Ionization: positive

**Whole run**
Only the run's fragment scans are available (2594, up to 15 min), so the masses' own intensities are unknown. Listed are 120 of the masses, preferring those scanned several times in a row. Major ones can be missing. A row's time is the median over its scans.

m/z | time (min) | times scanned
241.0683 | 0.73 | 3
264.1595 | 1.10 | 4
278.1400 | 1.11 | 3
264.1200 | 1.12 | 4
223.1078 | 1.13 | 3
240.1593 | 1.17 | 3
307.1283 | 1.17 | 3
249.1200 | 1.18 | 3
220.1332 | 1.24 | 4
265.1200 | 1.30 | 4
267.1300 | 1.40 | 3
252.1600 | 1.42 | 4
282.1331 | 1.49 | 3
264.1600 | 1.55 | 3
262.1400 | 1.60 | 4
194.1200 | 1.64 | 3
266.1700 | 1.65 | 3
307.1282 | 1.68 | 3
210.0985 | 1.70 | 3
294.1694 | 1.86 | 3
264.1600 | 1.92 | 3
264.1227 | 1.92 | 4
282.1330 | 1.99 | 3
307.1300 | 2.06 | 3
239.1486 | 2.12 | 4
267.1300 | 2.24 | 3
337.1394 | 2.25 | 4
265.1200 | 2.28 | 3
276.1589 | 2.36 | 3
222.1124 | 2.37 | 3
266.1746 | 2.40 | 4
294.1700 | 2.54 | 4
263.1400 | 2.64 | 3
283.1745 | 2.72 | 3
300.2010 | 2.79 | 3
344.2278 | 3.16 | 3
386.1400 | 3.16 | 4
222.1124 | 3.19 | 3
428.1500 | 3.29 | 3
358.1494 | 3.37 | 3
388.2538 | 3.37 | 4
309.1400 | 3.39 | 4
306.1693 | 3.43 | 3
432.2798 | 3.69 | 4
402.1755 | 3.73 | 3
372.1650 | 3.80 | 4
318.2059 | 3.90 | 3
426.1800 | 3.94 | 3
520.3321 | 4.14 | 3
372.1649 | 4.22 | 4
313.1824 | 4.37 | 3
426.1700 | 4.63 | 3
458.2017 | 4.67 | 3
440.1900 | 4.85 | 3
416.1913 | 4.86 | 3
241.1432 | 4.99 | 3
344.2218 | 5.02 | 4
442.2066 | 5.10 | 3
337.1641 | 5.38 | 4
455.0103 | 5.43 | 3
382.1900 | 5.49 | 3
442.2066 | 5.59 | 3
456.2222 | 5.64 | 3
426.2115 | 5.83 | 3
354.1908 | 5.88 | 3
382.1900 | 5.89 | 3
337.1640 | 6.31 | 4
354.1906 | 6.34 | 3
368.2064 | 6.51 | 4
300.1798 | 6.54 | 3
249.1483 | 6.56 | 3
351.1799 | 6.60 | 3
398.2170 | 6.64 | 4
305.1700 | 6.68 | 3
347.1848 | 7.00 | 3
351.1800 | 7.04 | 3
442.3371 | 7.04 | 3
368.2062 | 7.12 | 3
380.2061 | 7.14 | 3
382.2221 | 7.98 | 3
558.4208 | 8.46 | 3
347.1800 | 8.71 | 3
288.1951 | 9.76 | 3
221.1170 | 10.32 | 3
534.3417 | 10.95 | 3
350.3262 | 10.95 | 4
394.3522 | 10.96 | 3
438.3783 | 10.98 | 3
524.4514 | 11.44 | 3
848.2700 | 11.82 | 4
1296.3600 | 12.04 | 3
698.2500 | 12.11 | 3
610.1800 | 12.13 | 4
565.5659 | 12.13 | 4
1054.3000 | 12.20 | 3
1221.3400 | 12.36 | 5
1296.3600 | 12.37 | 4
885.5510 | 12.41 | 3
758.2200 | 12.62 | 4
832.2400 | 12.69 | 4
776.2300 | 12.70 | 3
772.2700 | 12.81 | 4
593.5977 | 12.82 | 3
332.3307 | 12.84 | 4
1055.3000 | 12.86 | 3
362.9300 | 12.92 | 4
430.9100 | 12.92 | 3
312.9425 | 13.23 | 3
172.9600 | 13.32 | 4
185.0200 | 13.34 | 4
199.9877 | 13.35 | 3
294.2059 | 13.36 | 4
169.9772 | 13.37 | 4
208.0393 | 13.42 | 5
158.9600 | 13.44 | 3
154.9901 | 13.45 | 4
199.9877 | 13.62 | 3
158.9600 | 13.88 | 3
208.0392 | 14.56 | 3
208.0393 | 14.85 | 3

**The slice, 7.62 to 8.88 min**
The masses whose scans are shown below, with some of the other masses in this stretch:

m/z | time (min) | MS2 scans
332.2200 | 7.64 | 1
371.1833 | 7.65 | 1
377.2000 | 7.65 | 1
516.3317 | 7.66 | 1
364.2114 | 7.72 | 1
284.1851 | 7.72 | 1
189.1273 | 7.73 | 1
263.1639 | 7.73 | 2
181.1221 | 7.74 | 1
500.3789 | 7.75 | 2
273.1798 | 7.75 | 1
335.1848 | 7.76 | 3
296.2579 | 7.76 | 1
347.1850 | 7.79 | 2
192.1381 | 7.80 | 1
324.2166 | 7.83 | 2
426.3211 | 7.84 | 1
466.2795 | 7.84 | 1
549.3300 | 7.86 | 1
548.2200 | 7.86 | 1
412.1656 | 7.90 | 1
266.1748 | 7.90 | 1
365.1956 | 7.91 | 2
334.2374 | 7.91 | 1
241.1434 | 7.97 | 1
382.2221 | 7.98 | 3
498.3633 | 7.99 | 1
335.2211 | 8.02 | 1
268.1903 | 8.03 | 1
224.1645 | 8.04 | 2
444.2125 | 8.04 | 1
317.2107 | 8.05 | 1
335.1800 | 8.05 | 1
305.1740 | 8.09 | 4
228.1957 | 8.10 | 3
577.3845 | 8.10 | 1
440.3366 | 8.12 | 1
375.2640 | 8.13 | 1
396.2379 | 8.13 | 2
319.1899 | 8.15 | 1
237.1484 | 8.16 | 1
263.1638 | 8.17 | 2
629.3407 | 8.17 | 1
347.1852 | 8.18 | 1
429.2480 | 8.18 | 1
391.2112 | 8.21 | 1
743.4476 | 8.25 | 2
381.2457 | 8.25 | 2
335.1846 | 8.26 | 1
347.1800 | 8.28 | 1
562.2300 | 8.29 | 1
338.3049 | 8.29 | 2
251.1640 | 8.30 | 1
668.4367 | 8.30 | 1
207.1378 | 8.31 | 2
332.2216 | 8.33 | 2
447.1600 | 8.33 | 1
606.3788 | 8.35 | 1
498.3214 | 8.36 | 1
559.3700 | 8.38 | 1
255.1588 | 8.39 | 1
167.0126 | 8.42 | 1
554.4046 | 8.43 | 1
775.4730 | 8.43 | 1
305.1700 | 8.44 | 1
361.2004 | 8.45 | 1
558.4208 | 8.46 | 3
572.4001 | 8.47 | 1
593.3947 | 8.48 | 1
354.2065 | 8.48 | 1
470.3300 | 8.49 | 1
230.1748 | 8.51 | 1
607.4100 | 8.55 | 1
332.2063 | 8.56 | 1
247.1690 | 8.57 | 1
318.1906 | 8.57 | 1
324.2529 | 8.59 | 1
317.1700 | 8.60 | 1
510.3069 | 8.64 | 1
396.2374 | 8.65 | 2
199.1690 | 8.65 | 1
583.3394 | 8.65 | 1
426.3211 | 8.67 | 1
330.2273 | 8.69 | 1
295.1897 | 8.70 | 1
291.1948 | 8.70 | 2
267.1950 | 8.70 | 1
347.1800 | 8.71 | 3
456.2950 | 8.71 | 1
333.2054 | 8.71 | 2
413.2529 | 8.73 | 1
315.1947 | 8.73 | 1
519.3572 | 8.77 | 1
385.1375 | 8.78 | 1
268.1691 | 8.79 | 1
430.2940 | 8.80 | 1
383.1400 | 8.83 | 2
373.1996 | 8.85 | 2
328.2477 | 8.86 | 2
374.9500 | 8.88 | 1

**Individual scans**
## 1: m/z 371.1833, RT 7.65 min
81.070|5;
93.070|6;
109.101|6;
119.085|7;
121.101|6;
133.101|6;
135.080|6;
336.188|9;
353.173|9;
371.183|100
Likely formula C20H28O5 ([M+Na]+, ion C20H28NaO5+). (p = 0.93).
Peak formulas, by exact mass:
  81.070 C6H9+
  93.070 C7H9+
  109.101 C8H13+
  119.085 C9H11+
  121.101 C9H13+
  133.101 C10H13+
  135.080 C9H11O+
  353.173 C20H26NaO4+
  371.183 precursor

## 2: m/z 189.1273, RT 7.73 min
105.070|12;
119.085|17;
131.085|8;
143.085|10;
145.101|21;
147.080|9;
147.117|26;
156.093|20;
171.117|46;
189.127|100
Ion formula C13H17O+; adduct and structure open. (p = 1.00).
Peak formulas, by exact mass:
  105.070 C8H9+
  119.085 C9H11+
  131.085 C10H11+
  143.085 C11H11+
  145.101 C11H13+
  147.080 C10H11O+
  147.117 C11H15+
  156.093 C12H12+•
  171.117 C13H15+
  189.127 precursor

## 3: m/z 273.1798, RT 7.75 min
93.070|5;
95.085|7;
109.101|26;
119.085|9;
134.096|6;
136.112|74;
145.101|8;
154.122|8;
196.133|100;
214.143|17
Likely formula C13H21NO4 ([M+NH4]+, ion C13H25N2O4+). (p = 0.94).
Peak formulas, by exact mass:
  93.070 C7H9+
  95.085 C7H11+
  109.101 C8H13+
  119.085 C9H11+
  134.096 C9H12N+
  136.112 C9H14N+
  145.101 C11H13+
  154.122 C9H16NO+
  196.133 C11H18NO2+
  214.143 C11H20NO3+

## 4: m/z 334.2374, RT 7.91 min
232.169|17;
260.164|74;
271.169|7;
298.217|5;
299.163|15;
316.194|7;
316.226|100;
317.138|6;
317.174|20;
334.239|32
Ion formula C20H32NO3+; adduct and structure open. (p = 1.00).
Peak formulas, by exact mass:
  232.169 C15H22NO+
  260.164 C16H22NO2+
  271.169 C18H23O2+
  298.217 C20H28NO+
  316.226 C20H30NO2+
  334.239 precursor

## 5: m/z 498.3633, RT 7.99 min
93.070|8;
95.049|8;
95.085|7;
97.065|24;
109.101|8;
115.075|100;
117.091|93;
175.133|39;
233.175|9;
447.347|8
Likely formula C24H48O9 ([M+NH4]+, ion C24H52NO9+). (p = 0.91).
Peak formulas, by exact mass:
  93.070 C7H9+
  95.049 C6H7O+
  95.085 C7H11+
  97.065 C6H9O+
  109.101 C8H13+
  115.075 C6H11O2+
  117.091 C6H13O2+
  175.133 C9H19O3+
  233.175 C12H25O4+

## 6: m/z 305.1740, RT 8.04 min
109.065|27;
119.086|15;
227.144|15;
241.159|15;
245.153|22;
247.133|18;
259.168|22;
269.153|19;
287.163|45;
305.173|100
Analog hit: Dihydroartemisinin | CC1CCC2C(C)C(O)OC3OC4(C)CCC1C32OO4 | [M+H-2H2O]+ | delta +56.0262 | +C3H4O. Ion formula C18H25O4+. The formula is firmer than the structure.
Peak formulas, by exact mass:
  109.065 C7H9O+
  119.086 C9H11+
  227.144 C16H19O+
  241.159 C17H21O+
  245.153 C16H21O2+
  247.133 C15H19O3+
  259.168 C17H23O2+
  269.153 C18H21O2+
  287.163 C18H23O3+
  305.173 precursor

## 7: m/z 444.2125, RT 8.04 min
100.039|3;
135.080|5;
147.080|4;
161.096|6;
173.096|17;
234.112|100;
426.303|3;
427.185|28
Ion formula C23H30N3O6+; adduct and structure open. (p = 1.00).
Peak formulas, by exact mass:
  135.080 C9H11O+
  147.080 C10H11O+
  161.096 C11H13O+
  173.096 C12H13O+
  234.112 C13H16NO3+
  427.185 C23H27N2O6+

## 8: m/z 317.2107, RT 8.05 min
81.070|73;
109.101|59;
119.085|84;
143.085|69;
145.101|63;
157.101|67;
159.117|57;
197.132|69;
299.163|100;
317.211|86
Likely formula C20H28O3 ([M+H]+, ion C20H29O3+). (p = 0.71).
Peak formulas, by exact mass:
  81.070 C6H9+
  109.101 C8H13+
  119.085 C9H11+
  143.085 C11H11+
  145.101 C11H13+
  157.101 C12H13+
  159.117 C12H15+
  197.132 C15H17+
  317.211 precursor

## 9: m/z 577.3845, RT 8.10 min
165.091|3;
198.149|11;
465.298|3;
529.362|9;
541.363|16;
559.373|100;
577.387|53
Ion formula probably C32H53N2O7+. (p = 0.55).
Peak formulas, by exact mass:
  198.149 C11H20NO2+
  529.362 C31H49N2O5+
  541.363 C32H49N2O5+
  559.373 C32H51N2O6+
  577.387 precursor

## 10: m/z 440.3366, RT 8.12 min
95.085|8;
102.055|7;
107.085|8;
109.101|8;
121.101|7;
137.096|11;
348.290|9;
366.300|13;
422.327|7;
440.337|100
Ion formula C25H46NO5+; adduct and structure open. (p = 0.98).
Peak formulas, by exact mass:
  95.085 C7H11+
  102.055 C4H8NO2+
  107.085 C8H11+
  109.101 C8H13+
  121.101 C9H13+
  137.096 C9H13O+
  348.290 C22H38NO2+
  366.300 C22H40NO3+
  422.327 C25H44NO4+
  440.337 precursor

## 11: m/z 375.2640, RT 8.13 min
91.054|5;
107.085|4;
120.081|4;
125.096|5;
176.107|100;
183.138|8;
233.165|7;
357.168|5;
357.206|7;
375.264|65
Likely formula C22H34N2O3 ([M+H]+, ion C22H35N2O3+). This scan alone may not settle the call. (p = 0.77).
Peak formulas, by exact mass:
  91.054 C7H7+
  120.081 C8H10N+
  125.096 C8H13O+
  176.107 C11H14NO+
  183.138 C11H19O2+
  233.165 C14H21N2O+
  375.264 precursor

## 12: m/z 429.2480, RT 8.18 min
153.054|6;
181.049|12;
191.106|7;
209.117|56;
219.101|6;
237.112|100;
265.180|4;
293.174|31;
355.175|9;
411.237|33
Ion formula C22H37O8+; adduct and structure open. (p = 0.98).
Peak formulas, by exact mass:
  153.054 C8H9O3+
  181.049 C9H9O4+
  191.106 C12H15O2+
  209.117 C12H17O3+
  219.101 C13H15O3+
  237.112 C13H17O4+
  265.180 C16H25O3+
  293.174 C17H25O4+
  355.175 C18H27O7+
  411.237 C22H35O7+

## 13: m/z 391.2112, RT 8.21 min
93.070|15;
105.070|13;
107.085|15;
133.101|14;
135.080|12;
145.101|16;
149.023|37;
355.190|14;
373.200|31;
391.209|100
Ion formula C22H31O6+; adduct and structure open. (p = 1.00).
Peak formulas, by exact mass:
  93.070 C7H9+
  105.070 C8H9+
  107.085 C8H11+
  133.101 C10H13+
  135.080 C9H11O+
  145.101 C11H13+
  149.023 C8H5O3+
  355.190 C22H27O4+
  373.200 C22H29O5+
  391.209 precursor

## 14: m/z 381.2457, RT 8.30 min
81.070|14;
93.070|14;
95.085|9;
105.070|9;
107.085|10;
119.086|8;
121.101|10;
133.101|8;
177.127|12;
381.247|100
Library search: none. Tentative formulas, best first: C22H37O3S+ 0.54. Under C22H37O3S+: fragment formulas: 177.127 C12H17O+, 133.101 C10H13+, 121.101 C9H13+, 119.086 C9H11+, 107.085 C8H11+, 105.070 C8H9+, 95.085 C7H11+, 93.070 C7H9+, 81.070 C6H9+.

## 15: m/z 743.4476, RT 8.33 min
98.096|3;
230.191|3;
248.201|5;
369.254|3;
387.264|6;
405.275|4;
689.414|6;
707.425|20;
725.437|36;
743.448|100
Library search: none. Tentative formulas, best first: C41H63N2O10+ 0.70. Top candidate: [M+H]+ of C41H62N2O10. Under C41H63N2O10+: peaks explained: 725.437 C41H61N2O9+, 707.425 C41H59N2O8+, 689.414 C41H57N2O7+, 405.275 C23H37N2O4+, 387.264 C23H35N2O3+, 369.254 C23H33N2O2+, 248.201 C16H26NO+, 98.096 C6H12N+. Neutral losses: H2O to 725.437, 2 H2O to 707.425, 3 H2O to 689.414.

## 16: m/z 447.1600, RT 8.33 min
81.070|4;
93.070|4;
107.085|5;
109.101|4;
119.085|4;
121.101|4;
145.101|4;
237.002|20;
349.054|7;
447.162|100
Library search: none. No confident formula. Low-mass fragments fit 145.101 C11H13+, 121.101 C9H13+, 119.085 C9H11+, 109.101 C8H13+, 107.085 C8H11+, 93.070 C7H9+, 81.070 C6H9+.

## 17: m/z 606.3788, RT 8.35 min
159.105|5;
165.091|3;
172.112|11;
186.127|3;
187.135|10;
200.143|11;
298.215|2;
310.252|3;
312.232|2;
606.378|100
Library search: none. Tentative formulas, best first: C37H52NO6+ 0.71. Under C37H52NO6+: fragments: 312.232 C21H30NO+, 310.252 C22H32N+, 298.215 C20H28NO+, 200.143 C14H18N+, 186.127 C13H16N+, 172.112 C12H14N+, 165.091 C10H13O2+.

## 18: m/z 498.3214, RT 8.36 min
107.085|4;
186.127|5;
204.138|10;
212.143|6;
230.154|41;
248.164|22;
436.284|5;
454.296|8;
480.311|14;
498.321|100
Ion formula C30H44NO5+; adduct and structure open. (p = 0.91).
Peak formulas, by exact mass:
  107.085 C8H11+
  186.127 C13H16N+
  204.138 C13H18NO+
  212.143 C15H18N+
  230.154 C15H20NO+
  248.164 C15H22NO2+
  436.284 C28H38NO3+
  454.296 C28H40NO4+
  480.311 C30H42NO4+
  498.321 precursor

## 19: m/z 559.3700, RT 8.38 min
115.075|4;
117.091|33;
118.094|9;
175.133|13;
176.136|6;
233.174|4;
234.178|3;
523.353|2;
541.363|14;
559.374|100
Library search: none. No confident formula. Low-mass fragments fit 117.091 C6H13O2+, 115.075 C6H11O2+.

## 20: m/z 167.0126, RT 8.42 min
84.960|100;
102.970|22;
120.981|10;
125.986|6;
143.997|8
Likely inorganic or metal-containing ion. (p = 0.80)

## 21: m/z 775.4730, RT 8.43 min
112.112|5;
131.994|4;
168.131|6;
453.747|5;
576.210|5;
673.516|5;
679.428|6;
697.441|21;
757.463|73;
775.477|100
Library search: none. No confident formula. Neutral losses: H2O to 757.463. Low-mass fragments fit 112.112 C7H14N+.

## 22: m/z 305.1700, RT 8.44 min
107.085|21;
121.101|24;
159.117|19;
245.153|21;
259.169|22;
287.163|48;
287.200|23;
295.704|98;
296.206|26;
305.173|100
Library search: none. No confident formula. Low-mass fragments fit 159.117 C12H15+, 121.101 C9H13+, 107.085 C8H11+.

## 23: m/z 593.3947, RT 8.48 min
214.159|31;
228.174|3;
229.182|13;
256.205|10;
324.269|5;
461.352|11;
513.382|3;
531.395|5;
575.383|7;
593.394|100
Precursor ion composition C36H53N2O5+; no structure assigned.
Peak formulas, by exact mass:
  214.159 C15H20N+
  228.174 C16H22N+
  229.182 C16H23N+•
  256.205 C18H26N+
  324.269 C23H34N+
  461.352 C31H45N2O+
  513.382 C35H49N2O+
  531.395 C35H51N2O2+
  575.383 C36H51N2O4+
  593.394 precursor

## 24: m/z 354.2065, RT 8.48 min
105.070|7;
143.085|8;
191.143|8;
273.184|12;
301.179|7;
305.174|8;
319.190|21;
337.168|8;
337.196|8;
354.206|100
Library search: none. No confident formula. Low-mass fragments fit 143.085 C11H11+, 105.070 C8H9+.

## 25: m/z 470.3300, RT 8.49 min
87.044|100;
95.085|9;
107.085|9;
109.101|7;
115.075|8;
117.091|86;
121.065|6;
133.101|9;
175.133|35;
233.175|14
Likely formula C22H44O9 ([M+NH4]+, ion C22H48NO9+). (p = 0.92).
Peak formulas, by exact mass:
  87.044 C4H7O2+
  95.085 C7H11+
  107.085 C8H11+
  109.101 C8H13+
  115.075 C6H11O2+
  117.091 C6H13O2+
  121.065 C8H9O+
  133.101 C10H13+
  175.133 C9H19O3+

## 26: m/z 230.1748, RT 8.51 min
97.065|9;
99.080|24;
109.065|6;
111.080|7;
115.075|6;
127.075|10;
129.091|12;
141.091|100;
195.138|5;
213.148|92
Likely formula C12H20O3 ([M+NH4]+, ion C12H24NO3+). (p = 0.94).
Peak formulas, by exact mass:
  97.065 C6H9O+
  99.080 C6H11O+
  109.065 C7H9O+
  111.080 C7H11O+
  115.075 C6H11O2+
  127.075 C7H11O2+
  129.091 C7H13O2+
  141.091 C8H13O2+
  195.138 C12H19O2+
  213.148 C12H21O3+

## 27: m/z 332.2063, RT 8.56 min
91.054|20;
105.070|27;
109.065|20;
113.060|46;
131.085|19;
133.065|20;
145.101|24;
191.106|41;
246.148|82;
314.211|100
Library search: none. No confident formula. Low-mass fragments fit 131.085 C10H11+, 113.060 C6H9O2+, 109.065 C7H9O+, 105.070 C8H9+, 91.054 C7H7+.

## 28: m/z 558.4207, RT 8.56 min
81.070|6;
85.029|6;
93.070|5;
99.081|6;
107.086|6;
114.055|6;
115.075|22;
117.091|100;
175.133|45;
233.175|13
[M+NH4]+ of C27H56O10; best candidate, uncertain: PPG (9), CC(O)COC(C)COC(C)COC(C)COC(C)COC(C)COC(C)COC(C)COC(C)CO. (p = 0.64). Class: Organooxygen compounds.
Candidates for C27H56O10 [M+NH4]+, with the chance of each:
  PPG (9), CC(O)COC(C)COC(C)COC(C)COC(C)COC(C)COC(C)COC(C)COC(C)CO, p=0.64
  something else, p=0.36
Peak formulas, by exact mass:
  81.070 C6H9+
  85.029 C4H5O2+
  93.070 C7H9+
  99.081 C6H11O+
  107.086 C8H11+
  115.075 C6H11O2+
  117.091 C6H13O2+
  175.133 C9H19O3+
  233.175 C12H25O4+

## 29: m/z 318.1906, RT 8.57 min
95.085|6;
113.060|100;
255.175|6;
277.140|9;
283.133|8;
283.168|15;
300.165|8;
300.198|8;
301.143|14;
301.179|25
Likely formula C15H24O6 ([M+NH4]+, ion C15H28NO6+). This scan alone may not settle the call. (p = 0.85).
Peak formulas, by exact mass:
  95.085 C7H11+
  113.060 C6H9O2+

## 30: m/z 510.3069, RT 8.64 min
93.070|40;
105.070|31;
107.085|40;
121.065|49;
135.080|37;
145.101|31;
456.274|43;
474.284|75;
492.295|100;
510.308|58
Likely formula C27H43NO8 ([M+H]+, ion C27H44NO8+). (p = 0.72).
Peak formulas, by exact mass:
  93.070 C7H9+
  105.070 C8H9+
  107.085 C8H11+
  121.065 C8H9O+
  135.080 C9H11O+
  145.101 C11H13+
  456.274 C27H38NO5+
  474.284 C27H40NO6+
  492.295 C27H42NO7+
  510.308 precursor

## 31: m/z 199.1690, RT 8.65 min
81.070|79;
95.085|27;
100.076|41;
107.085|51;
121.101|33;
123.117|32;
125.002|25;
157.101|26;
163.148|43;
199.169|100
Likely formula C12H22O2 ([M+H]+, ion C12H23O2+). (p = 0.79).
Peak formulas, by exact mass:
  81.070 C6H9+
  95.085 C7H11+
  107.085 C8H11+
  121.101 C9H13+
  123.117 C9H15+
  163.148 C12H19+
  199.169 precursor

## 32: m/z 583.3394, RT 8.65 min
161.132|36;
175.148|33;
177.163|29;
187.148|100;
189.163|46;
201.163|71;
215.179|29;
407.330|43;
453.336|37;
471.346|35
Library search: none. Tentative formulas, best first: C31H52O8P+ 0.44. Low-mass fragments fit 161.132 C12H17+.

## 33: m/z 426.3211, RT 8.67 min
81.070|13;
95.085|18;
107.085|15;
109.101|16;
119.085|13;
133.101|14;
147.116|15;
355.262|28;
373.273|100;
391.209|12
Tentative: cholic acid (C24H40O5, [M+NH4]+), CC(CCC(=O)O)C1CCC2C3C(O)CC4CC(O)CCC4(C)C3CC(O)C12C, or a close isomer.
Peak formulas, by exact mass:
  81.070 C6H9+
  95.085 C7H11+
  107.085 C8H11+
  109.101 C8H13+
  119.085 C9H11+
  133.101 C10H13+
  147.116 C11H15+
  355.262 C24H35O2+
  373.273 C24H37O3+

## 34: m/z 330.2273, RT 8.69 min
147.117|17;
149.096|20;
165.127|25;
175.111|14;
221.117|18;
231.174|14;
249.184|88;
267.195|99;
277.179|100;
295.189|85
Ion formula C17H32NO5+; adduct and structure open. (p = 1.00).
Peak formulas, by exact mass:
  147.117 C11H15+
  149.096 C10H13O+
  165.127 C11H17O+
  175.111 C12H15O+
  231.174 C16H23O+
  249.184 C16H25O2+
  267.195 C16H27O3+
  277.179 C17H25O3+
  295.189 C17H27O4+

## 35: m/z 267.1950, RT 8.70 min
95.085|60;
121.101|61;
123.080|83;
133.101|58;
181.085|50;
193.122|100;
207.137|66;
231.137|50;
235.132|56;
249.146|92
Ion formula C16H27O3+; adduct and structure open. (p = 1.00).
Peak formulas, by exact mass:
  95.085 C7H11+
  121.101 C9H13+
  123.080 C8H11O+
  133.101 C10H13+
  181.085 C10H13O3+
  193.122 C12H17O2+
  207.137 C13H19O2+

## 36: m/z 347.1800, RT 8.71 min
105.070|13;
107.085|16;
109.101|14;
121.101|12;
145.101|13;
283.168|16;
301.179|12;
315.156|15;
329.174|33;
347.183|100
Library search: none. No confident formula. Low-mass fragments fit 145.101 C11H13+, 121.101 C9H13+, 109.101 C8H13+, 107.085 C8H11+, 105.070 C8H9+.

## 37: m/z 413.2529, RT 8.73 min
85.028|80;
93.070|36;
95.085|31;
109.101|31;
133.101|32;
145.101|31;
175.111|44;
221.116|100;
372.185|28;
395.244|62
Likely formula C22H36O7 ([M+H]+, ion C22H37O7+). (p = 0.72).
Peak formulas, by exact mass:
  85.028 C4H5O2+
  93.070 C7H9+
  95.085 C7H11+
  109.101 C8H13+
  133.101 C10H13+
  145.101 C11H13+
  175.111 C12H15O+
  221.116 C13H17O3+

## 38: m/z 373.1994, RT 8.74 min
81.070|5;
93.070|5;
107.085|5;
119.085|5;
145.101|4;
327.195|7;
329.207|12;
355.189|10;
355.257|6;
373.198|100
Ion formula C22H29O5+; adduct and structure open. This scan alone may not settle the call. (p = 0.91).
Peak formulas, by exact mass:
  81.070 C6H9+
  93.070 C7H9+
  107.085 C8H11+
  119.085 C9H11+
  145.101 C11H13+
  327.195 C21H27O3+
  355.189 C22H27O4+
  373.198 precursor

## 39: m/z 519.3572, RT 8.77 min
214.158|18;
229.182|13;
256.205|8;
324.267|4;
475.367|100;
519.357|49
Likely formula C33H46N2O3 ([M+H]+, ion C33H47N2O3+). (p = 0.73).
Peak formulas, by exact mass:
  214.158 C15H20N+
  229.182 C16H23N+•
  256.205 C18H26N+
  324.267 C23H34N+
  475.367 C32H47N2O+
  519.357 precursor

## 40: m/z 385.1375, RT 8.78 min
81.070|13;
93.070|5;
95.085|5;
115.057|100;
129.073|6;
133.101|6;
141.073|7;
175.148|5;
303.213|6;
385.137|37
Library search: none. No confident formula. Low-mass fragments fit 133.101 C10H13+, 93.070 C7H9+, 81.070 C6H9+.

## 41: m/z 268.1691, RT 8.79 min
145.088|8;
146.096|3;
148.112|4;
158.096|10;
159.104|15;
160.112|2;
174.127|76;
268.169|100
Likely formula C18H21NO ([M+H]+, ion C18H22NO+). (p = 0.91).
Peak formulas, by exact mass:
  148.112 C10H14N+
  158.096 C11H12N+
  159.104 C11H13N+•
  174.127 C12H16N+
  268.169 precursor

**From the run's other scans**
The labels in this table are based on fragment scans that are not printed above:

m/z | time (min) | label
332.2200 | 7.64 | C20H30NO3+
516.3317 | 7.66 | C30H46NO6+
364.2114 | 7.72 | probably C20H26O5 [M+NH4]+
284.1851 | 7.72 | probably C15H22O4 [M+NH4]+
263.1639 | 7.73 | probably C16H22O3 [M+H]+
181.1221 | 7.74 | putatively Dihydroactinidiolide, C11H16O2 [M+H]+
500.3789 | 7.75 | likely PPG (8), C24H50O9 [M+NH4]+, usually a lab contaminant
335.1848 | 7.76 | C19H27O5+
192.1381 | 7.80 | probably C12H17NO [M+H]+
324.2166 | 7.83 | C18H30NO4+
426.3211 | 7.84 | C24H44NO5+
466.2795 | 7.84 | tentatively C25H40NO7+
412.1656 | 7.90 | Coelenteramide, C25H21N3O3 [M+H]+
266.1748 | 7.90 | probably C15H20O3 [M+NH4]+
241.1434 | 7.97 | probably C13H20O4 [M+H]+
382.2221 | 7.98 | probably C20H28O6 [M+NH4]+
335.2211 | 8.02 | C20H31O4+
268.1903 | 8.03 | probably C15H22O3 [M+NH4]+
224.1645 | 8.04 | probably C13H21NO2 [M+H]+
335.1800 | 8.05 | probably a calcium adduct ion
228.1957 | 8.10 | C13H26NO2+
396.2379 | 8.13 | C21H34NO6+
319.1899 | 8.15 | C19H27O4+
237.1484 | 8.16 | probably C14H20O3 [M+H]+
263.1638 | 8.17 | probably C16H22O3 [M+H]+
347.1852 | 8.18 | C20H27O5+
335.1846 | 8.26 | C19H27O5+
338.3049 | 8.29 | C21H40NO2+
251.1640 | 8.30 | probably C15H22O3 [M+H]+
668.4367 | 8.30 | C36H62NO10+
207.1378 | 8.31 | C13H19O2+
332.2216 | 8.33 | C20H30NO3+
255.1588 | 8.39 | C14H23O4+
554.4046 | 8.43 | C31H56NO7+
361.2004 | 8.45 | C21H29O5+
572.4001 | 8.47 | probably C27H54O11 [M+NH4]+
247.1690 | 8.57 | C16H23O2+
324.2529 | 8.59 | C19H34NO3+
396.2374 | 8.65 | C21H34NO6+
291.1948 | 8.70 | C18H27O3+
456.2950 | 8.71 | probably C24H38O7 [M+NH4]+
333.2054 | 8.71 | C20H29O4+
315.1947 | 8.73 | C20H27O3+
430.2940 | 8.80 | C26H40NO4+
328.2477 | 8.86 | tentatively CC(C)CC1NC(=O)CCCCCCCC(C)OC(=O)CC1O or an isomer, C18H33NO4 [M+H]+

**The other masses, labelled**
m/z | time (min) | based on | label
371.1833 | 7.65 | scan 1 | probably C20H28O5 [M+Na]+
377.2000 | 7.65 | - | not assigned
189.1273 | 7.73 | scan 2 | C13H17O+
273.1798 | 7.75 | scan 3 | probably C13H21NO4 [M+NH4]+
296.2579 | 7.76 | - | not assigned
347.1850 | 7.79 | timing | probably [M+H]+ of the molecule that gives 364.2114 (C20H26O5)
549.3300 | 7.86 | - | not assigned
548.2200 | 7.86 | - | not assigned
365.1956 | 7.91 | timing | probably [M+H]+ of the molecule that gives 382.2221 (C20H28O6)
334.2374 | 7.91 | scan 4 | C20H32NO3+
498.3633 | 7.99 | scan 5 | probably C24H48O9 [M+NH4]+
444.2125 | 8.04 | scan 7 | C23H30N3O6+
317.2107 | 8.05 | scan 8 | probably C20H28O3 [M+H]+
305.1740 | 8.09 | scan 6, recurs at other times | C18H25O4+ (perhaps background, or a peak's tail)
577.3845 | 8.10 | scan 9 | tentatively C32H53N2O7+
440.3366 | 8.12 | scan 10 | C25H46NO5+
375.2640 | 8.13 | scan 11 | probably C22H34N2O3 [M+H]+
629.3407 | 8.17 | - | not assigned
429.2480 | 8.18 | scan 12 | C22H37O8+
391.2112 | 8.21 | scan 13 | C22H31O6+
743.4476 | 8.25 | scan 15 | not assigned
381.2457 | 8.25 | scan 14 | not assigned
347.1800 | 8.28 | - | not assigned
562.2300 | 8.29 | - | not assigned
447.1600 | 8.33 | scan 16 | not assigned
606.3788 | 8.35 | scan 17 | not assigned
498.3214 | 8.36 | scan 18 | C30H44NO5+
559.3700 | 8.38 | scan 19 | not assigned
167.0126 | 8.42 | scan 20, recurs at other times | probably an inorganic or metal-containing ion (perhaps background, or a peak's tail)
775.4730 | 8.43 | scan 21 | not assigned
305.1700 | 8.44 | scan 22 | not assigned
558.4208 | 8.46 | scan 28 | tentatively PPG (9), C27H56O10 [M+NH4]+, usually a lab contaminant
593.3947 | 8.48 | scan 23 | C36H53N2O5+
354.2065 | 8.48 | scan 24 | not assigned
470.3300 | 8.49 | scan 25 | probably C22H44O9 [M+NH4]+
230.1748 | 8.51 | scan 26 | probably C12H20O3 [M+NH4]+
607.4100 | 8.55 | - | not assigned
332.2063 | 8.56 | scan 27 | not assigned
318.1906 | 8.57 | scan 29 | probably C15H24O6 [M+NH4]+
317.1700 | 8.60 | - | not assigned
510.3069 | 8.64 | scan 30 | probably C27H43NO8 [M+H]+
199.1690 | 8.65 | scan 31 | probably C12H22O2 [M+H]+
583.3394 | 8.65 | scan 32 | not assigned
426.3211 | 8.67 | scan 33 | tentatively cholic acid or an isomer, C24H40O5 [M+NH4]+
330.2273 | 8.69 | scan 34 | C17H32NO5+
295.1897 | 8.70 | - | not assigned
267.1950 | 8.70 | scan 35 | C16H27O3+
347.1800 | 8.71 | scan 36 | not assigned
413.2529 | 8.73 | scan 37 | probably C22H36O7 [M+H]+
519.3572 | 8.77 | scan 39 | probably C33H46N2O3 [M+H]+
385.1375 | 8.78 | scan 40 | not assigned
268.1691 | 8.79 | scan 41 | probably C18H21NO [M+H]+
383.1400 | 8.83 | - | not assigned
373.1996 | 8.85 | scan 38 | probably C22H29O5+
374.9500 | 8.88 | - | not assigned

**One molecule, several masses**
- At 7.72 min, 2 masses probably come from one molecule, C20H26O5: 364.2114 [M+NH4]+ and 347.1850 [M+H]+.
- At 7.98 min, 2 masses probably come from one molecule, C20H28O6: 382.2221 [M+NH4]+ and 365.1956 [M+H]+.